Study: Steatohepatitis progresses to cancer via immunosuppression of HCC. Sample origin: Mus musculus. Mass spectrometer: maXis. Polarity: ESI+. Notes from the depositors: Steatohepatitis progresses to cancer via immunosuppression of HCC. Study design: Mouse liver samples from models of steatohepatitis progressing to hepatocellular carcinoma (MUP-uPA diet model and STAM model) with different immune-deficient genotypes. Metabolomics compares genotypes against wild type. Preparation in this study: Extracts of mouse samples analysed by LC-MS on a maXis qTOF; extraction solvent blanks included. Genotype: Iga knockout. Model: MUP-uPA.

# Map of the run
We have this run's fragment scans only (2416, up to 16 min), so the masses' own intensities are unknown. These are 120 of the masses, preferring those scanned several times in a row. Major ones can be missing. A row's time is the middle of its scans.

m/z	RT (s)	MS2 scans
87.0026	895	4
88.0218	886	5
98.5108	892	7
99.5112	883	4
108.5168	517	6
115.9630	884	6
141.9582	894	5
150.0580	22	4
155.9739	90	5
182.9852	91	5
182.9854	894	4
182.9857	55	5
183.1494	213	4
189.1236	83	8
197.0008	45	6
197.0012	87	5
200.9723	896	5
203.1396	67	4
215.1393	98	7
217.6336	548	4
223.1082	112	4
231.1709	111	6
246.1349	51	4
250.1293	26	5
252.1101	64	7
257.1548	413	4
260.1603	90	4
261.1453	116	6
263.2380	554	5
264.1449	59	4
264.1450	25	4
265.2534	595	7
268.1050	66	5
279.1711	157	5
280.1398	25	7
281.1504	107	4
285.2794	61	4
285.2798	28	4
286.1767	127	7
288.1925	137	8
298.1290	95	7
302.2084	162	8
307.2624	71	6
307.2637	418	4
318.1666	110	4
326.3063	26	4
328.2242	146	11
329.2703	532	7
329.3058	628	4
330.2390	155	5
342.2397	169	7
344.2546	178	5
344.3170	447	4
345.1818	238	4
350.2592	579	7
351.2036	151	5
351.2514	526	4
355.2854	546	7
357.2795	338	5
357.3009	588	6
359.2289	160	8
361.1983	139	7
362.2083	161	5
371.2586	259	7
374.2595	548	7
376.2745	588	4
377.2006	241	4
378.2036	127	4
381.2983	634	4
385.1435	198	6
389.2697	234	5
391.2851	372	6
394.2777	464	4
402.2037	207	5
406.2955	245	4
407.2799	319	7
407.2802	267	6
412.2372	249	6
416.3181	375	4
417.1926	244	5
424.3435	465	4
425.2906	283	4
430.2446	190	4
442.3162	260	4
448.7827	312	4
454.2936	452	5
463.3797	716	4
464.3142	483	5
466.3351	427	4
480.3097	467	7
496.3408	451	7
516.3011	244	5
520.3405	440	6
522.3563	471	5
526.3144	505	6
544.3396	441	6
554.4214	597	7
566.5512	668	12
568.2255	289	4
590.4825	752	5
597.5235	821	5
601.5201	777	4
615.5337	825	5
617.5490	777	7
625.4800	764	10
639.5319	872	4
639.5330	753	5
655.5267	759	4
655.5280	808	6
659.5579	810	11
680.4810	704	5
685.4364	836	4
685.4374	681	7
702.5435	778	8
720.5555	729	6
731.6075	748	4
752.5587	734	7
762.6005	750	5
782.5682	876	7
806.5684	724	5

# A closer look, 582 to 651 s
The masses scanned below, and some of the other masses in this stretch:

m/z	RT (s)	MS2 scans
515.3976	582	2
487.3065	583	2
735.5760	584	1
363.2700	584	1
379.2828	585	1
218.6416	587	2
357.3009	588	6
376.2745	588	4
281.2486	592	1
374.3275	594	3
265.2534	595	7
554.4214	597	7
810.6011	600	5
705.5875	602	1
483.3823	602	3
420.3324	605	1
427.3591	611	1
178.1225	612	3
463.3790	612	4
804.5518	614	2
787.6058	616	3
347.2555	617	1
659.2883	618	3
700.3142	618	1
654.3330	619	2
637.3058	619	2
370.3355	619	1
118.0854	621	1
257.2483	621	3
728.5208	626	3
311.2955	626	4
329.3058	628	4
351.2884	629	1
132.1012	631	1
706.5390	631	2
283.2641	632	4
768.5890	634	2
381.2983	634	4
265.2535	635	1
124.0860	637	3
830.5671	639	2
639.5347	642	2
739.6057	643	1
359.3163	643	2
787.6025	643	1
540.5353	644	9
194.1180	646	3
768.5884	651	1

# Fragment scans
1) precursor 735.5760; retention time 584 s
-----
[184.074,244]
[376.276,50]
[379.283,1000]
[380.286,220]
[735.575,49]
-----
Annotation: Ion formula C42H80NaO8+; adduct and structure open. (p = 0.95)

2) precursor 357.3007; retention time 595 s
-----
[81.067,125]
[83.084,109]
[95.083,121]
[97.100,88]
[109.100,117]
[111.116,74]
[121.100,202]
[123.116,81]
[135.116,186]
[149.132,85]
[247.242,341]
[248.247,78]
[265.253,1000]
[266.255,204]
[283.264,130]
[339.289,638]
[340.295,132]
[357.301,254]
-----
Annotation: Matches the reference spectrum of MG 18:1: C21H40O4, ion [M+H]+. (monoacylglycerol).
Fragment ions: 357.301: C21H41O4+ (precursor) | 339.289: C21H39O3+ (H2O lost) | 283.264: C18H35O2+ (C3H6O2 lost) | 265.253: C18H33O+ (C3H8O3 lost) | 247.242: C18H31+ | 149.132: C11H17+ | 135.116: C10H15+ | 123.116: C9H15+ | 121.100: C9H13+ | 111.116: C8H15+ | 109.100: C8H13+ | 97.100: C7H13+

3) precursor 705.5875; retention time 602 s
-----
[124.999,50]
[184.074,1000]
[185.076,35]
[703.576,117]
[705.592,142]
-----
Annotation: [M+H]+ of SM 34:0;O2, C39H81N2O6P (rule-based lipid annotation). Only the total of carbons and double bonds is known.
Fragment ions: 705.592: C39H82N2O6P+ (precursor) | 184.074: C5H15NO4P+ | 124.999: C2H6O4P+

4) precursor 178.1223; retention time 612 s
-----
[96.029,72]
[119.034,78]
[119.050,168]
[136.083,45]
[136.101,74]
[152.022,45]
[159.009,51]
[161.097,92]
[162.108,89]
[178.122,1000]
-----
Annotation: Ion formula C11H16NO+; adduct and structure open.

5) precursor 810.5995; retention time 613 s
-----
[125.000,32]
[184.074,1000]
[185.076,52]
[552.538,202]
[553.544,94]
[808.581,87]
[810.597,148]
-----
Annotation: Ion C46H85NO8P+, likely [M+H]+ of C46H84NO8P; structure open. (p = 0.91). Likely class: Glycerophospholipids.
Fragment ions: 810.597: C46H85NO8P+ (precursor) | 184.074: C5H15NO4P+

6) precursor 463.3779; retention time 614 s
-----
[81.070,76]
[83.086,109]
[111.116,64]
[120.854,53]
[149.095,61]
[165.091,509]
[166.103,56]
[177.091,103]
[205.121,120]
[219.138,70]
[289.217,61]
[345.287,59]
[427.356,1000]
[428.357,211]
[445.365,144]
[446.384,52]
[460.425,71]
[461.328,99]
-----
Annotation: Ion formula C29H51O4+; adduct and structure open. (p = 1.00). Likely class: Prenol lipids.
Fragment ions: 445.365: C29H49O3+ (H2O lost) | 427.356: C29H47O2+ (2 H2O lost) | 289.217: C19H29O2+ | 219.138: C14H19O2+ | 205.121: C13H17O2+ | 177.091: C11H13O2+ | 165.091: C10H13O2+ | 149.095: C10H13O+ | 111.116: C8H15+ | 83.086: C6H11+ | 81.070: C6H9+

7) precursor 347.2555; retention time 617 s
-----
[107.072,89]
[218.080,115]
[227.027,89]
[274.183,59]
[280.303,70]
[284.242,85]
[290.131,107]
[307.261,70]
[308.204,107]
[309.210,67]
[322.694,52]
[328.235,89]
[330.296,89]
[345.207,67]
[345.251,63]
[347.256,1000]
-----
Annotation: Best ion formula, uncertain: C20H36NaO3+. A better scan would help confirm this.

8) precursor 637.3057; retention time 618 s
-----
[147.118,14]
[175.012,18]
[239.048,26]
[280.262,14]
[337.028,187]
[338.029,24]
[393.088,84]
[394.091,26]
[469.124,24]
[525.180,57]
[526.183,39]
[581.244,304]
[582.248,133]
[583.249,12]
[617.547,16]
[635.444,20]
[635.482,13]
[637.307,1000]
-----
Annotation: Best ion formula, uncertain: C33H51O8P2+. (p = 0.58).
Fragment ions: 637.307: C33H51O8P2+ (precursor) | 581.244: C29H43O8P2+ (C4H8 lost) | 525.180: C25H35O8P2+ | 393.088: C15H23O8P2+ | 147.118: C11H15+
Possible structures for C33H50O8P2 [M+H]+ (probability): CC(C)(C)c1ccc(OP2(=O)OCC3(CO2)COP(=O)(Oc2ccc(C(C)(C)C)cc2C(C)(C)C)OC3)c(C(C)(C)C)c1: 47% | something else: 53%

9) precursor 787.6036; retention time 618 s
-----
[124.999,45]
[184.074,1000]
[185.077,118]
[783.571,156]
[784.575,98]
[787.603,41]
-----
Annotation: Best ion formula, uncertain: C44H85NO8P+. The selected precursor is its M+1 isotope peak. (p = 0.84)

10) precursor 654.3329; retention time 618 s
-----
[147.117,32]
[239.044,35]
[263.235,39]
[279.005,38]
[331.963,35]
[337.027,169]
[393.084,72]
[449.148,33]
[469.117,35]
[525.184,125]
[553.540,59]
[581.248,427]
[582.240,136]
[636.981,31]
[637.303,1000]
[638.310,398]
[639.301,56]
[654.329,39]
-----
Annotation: Best ion formula, uncertain: C33H54NO8P2+. This spectrum alone may not be enough to confirm it. (p = 0.58).
Fragment ions: 654.329: C33H54NO8P2+ (precursor) | 637.303: C33H51O8P2+ (NH3 lost) | 582.240: C28H42NO8P2+ (C5H12 lost) | 393.084: C15H23O8P2+
Possible structures for C33H50O8P2 [M+NH4]+ (probability): CC(C)(C)c1ccc(OP2(=O)OCC3(CO2)COP(=O)(Oc2ccc(C(C)(C)C)cc2C(C)(C)C)OC3)c(C(C)(C)C)c1: 30% | something else: 70%

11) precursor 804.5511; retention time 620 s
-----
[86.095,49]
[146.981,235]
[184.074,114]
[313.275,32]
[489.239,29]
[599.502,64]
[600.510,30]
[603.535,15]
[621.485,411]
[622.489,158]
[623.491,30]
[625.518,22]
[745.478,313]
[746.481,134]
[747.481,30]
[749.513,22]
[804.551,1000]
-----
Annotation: Tentatively the lipid PC 36:4 (C44H80NO8P, [M+Na]+). (p = 0.60).
Fragment ions: 804.551: C44H80NNaO8P+ (precursor) | 745.478: C41H71NaO8P+ (C3H9N lost) | 489.239: C25H39NaO6P+ | 313.275: C19H37O3+ | 146.981: C2H5NaO4P+

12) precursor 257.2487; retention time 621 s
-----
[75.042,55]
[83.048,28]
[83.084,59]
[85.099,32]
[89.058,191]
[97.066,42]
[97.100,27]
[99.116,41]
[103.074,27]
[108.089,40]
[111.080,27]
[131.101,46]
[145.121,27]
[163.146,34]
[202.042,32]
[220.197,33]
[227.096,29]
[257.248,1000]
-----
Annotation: Ion formula C16H33O2+; adduct and structure open.

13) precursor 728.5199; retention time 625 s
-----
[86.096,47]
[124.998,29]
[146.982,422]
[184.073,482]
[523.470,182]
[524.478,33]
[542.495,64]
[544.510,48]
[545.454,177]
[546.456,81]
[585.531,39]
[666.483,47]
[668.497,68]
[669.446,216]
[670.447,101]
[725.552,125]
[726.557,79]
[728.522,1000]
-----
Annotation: Best ion formula, uncertain: C38H76NNaO8P+. (p = 0.75). Likely class: Glycerophospholipids.
Fragment ions: 728.522: C38H76NNaO8P+ (precursor) | 669.446: C35H67NaO8P+ (C3H9N lost) | 668.497: C36H72NNaO6P+ (C2H4O2 lost) | 544.510: C36H66NO2+ | 146.982: C2H5NaO4P+ | 86.096: C5H12N+

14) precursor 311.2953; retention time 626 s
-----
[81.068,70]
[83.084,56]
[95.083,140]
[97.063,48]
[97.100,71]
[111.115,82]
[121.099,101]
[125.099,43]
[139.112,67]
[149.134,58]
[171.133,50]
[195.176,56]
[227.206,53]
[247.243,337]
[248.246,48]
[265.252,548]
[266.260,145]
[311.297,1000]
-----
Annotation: Lipid FA 18:1 ethyl ester (C20H38O2, [M+H]+); chains and positions are not fixed. A better scan would help confirm this. (p = 0.93).
Fragment ions: 311.297: C20H39O2+ (precursor) | 265.252: C18H33O+ (C2H6O lost) | 247.243: C18H31+ | 139.112: C9H15O+ | 97.100: C7H13+

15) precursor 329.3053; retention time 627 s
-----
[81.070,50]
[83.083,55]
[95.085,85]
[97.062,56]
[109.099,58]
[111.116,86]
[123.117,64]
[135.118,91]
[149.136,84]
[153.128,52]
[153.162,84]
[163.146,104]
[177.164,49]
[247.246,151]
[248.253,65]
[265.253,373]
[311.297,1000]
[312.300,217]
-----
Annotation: Ion formula C20H41O3+; adduct and structure open. A better scan would help confirm this.

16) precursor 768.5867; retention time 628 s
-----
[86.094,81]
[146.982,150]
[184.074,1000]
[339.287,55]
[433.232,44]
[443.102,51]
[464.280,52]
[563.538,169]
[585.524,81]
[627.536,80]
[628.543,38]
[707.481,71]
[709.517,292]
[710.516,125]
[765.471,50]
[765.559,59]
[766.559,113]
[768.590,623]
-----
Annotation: Best ion formula, uncertain: C42H84NNaO7P+. (p = 0.82).
Fragment ions: 768.590: C42H84NNaO7P+ (precursor) | 709.517: C39H75NaO7P+ (C3H9N lost) | 146.982: C2H5NaO4P+

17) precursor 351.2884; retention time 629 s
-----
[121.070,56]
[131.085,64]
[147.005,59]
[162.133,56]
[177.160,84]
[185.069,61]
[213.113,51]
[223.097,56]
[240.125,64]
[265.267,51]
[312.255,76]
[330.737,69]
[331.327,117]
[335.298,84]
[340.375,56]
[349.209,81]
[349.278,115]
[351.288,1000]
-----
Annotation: Best ion formula, uncertain: C20H40NaO3+. A better scan would help confirm this.

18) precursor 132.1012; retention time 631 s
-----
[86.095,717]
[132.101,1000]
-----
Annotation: Best ion formula, uncertain: C6H14NO2+. A better scan would help confirm this.

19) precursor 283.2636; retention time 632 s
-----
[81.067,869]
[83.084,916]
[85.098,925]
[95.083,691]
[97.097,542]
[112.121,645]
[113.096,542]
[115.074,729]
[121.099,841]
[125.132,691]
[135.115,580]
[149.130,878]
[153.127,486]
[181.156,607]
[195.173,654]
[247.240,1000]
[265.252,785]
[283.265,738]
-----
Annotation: Ion formula C18H35O2+; adduct and structure open. Some main peaks are unassigned, so the spectrum may be mixed.

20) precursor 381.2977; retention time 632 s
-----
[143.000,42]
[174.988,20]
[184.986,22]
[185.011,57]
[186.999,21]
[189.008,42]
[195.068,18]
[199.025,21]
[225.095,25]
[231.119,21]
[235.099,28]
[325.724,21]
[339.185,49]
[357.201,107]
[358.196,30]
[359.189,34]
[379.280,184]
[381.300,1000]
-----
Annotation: Best ion formula, uncertain: C21H42NaO4+. A better scan would help confirm this.

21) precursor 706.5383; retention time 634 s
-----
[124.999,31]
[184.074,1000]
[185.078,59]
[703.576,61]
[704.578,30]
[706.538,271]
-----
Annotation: PC 30:0, C38H76NO8P, [M+H]+; phosphatidylcholine by its class-specific fragments.
Fragment ions: 706.538: C38H77NO8P+ (precursor) | 184.074: C5H15NO4P+

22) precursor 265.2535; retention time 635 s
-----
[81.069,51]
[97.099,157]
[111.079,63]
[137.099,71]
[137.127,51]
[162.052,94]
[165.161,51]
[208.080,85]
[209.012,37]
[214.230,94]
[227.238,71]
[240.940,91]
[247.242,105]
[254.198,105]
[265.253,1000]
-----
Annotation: Best ion formula, uncertain: C18H33O+.

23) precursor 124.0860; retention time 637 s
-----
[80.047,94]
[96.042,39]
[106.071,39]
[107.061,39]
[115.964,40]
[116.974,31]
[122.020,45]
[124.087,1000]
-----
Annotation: Best ion formula, uncertain: C6H10N3+.

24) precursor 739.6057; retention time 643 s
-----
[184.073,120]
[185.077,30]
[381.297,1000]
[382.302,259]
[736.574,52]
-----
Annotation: Ion formula C42H84NaO8+; adduct and structure open. (p = 0.96)

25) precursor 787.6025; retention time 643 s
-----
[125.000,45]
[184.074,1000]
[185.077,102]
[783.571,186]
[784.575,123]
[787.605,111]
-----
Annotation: Best ion formula, uncertain: C44H85NO8P+. The selected precursor is its M+1 isotope peak. (p = 0.77)

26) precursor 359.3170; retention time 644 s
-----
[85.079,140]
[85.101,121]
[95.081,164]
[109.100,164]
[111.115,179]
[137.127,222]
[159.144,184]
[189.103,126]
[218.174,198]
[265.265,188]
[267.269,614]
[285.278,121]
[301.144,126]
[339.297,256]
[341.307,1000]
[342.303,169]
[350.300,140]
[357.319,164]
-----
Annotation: Tentatively the lipid MG 18:0 (C21H42O4, [M+H]+). Some main peaks are unassigned, so the spectrum may be mixed.

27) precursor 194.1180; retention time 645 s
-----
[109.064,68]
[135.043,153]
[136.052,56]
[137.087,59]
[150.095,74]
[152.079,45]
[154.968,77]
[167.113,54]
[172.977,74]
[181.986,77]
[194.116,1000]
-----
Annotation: Best ion formula, uncertain: C11H16NO2+.

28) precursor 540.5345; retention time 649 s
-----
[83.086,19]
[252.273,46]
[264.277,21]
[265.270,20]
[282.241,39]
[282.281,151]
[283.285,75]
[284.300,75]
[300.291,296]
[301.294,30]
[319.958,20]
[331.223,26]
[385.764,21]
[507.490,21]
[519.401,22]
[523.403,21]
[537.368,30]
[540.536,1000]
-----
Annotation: Best ion formula, uncertain: C34H70NO3+. (p = 0.61).
Fragment ions: 540.536: C34H70NO3+ (precursor) | 300.291: C18H38NO2+ | 282.241: C17H32NO2+ | 83.086: C6H11+

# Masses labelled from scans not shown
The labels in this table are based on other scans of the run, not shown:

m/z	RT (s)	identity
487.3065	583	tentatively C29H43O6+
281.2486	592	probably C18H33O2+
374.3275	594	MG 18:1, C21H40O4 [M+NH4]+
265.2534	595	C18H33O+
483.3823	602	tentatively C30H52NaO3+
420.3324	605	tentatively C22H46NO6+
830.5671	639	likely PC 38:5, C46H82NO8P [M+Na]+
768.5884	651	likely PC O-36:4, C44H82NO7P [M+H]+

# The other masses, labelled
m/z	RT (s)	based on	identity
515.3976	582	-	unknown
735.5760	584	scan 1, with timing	probably [2M+Na]+ of the molecule that gives 357.3009 (putatively MG 18:1)
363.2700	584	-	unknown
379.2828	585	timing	probably [M+Na]+ of the molecule that gives 357.3009 (putatively MG 18:1)
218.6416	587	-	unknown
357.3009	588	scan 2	putatively MG 18:1, C21H40O4 [M+H]+
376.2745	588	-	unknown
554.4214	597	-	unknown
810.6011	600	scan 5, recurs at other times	probably C46H84NO8P [M+H]+ (perhaps background, or a peak's tail)
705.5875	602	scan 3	SM 34:0;O2, C39H81N2O6P [M+H]+
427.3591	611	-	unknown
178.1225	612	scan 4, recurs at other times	probably C11H16NO+ (perhaps background, or a peak's tail)
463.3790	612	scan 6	C29H51O4+
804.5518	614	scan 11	tentatively PC 36:4, C44H80NO8P [M+Na]+
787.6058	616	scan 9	perhaps an isotope peak of C44H85NO8P+
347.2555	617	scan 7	tentatively C20H36NaO3+
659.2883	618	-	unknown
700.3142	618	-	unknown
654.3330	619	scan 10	tentatively C33H54NO8P2+
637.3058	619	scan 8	tentatively C33H51O8P2+
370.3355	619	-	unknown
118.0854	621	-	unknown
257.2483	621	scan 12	probably C16H33O2+
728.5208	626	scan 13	tentatively C38H76NNaO8P+
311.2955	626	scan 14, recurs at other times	likely FA 18:1 ethyl ester, C20H38O2 [M+H]+ (perhaps background, or a peak's tail)
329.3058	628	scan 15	probably C20H41O3+
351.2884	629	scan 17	tentatively C20H40NaO3+
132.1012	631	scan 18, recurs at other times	tentatively C6H14NO2+ (perhaps background, or a peak's tail)
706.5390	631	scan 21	PC 30:0, C38H76NO8P [M+H]+
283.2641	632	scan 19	probably C18H35O2+ (the spectrum may be mixed)
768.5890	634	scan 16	tentatively C42H84NNaO7P+
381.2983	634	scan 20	tentatively C21H42NaO4+
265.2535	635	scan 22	tentatively C18H33O+
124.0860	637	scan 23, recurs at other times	tentatively C6H10N3+ (perhaps background, or a peak's tail)
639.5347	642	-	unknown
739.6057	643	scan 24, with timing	probably [2M+Na]+ of the molecule that gives 359.3163 (tentatively MG 18:0)
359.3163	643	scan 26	tentatively MG 18:0, C21H42O4 [M+H]+ (the spectrum may be mixed)
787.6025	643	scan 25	perhaps an isotope peak of C44H85NO8P+
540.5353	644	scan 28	tentatively C34H70NO3+
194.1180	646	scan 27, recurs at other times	tentatively C11H16NO2+ (perhaps background, or a peak's tail)

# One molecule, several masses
- At 588 s, 3 masses probably come from one molecule, putatively MG 18:1 (C21H40O4): 357.3009 [M+H]+, 379.2828 [M+Na]+ and 735.5760 [2M+Na]+.
- At 643 s, 2 masses probably come from one molecule, tentatively MG 18:0 (C21H42O4): 359.3163 [M+H]+ and 739.6057 [2M+Na]+.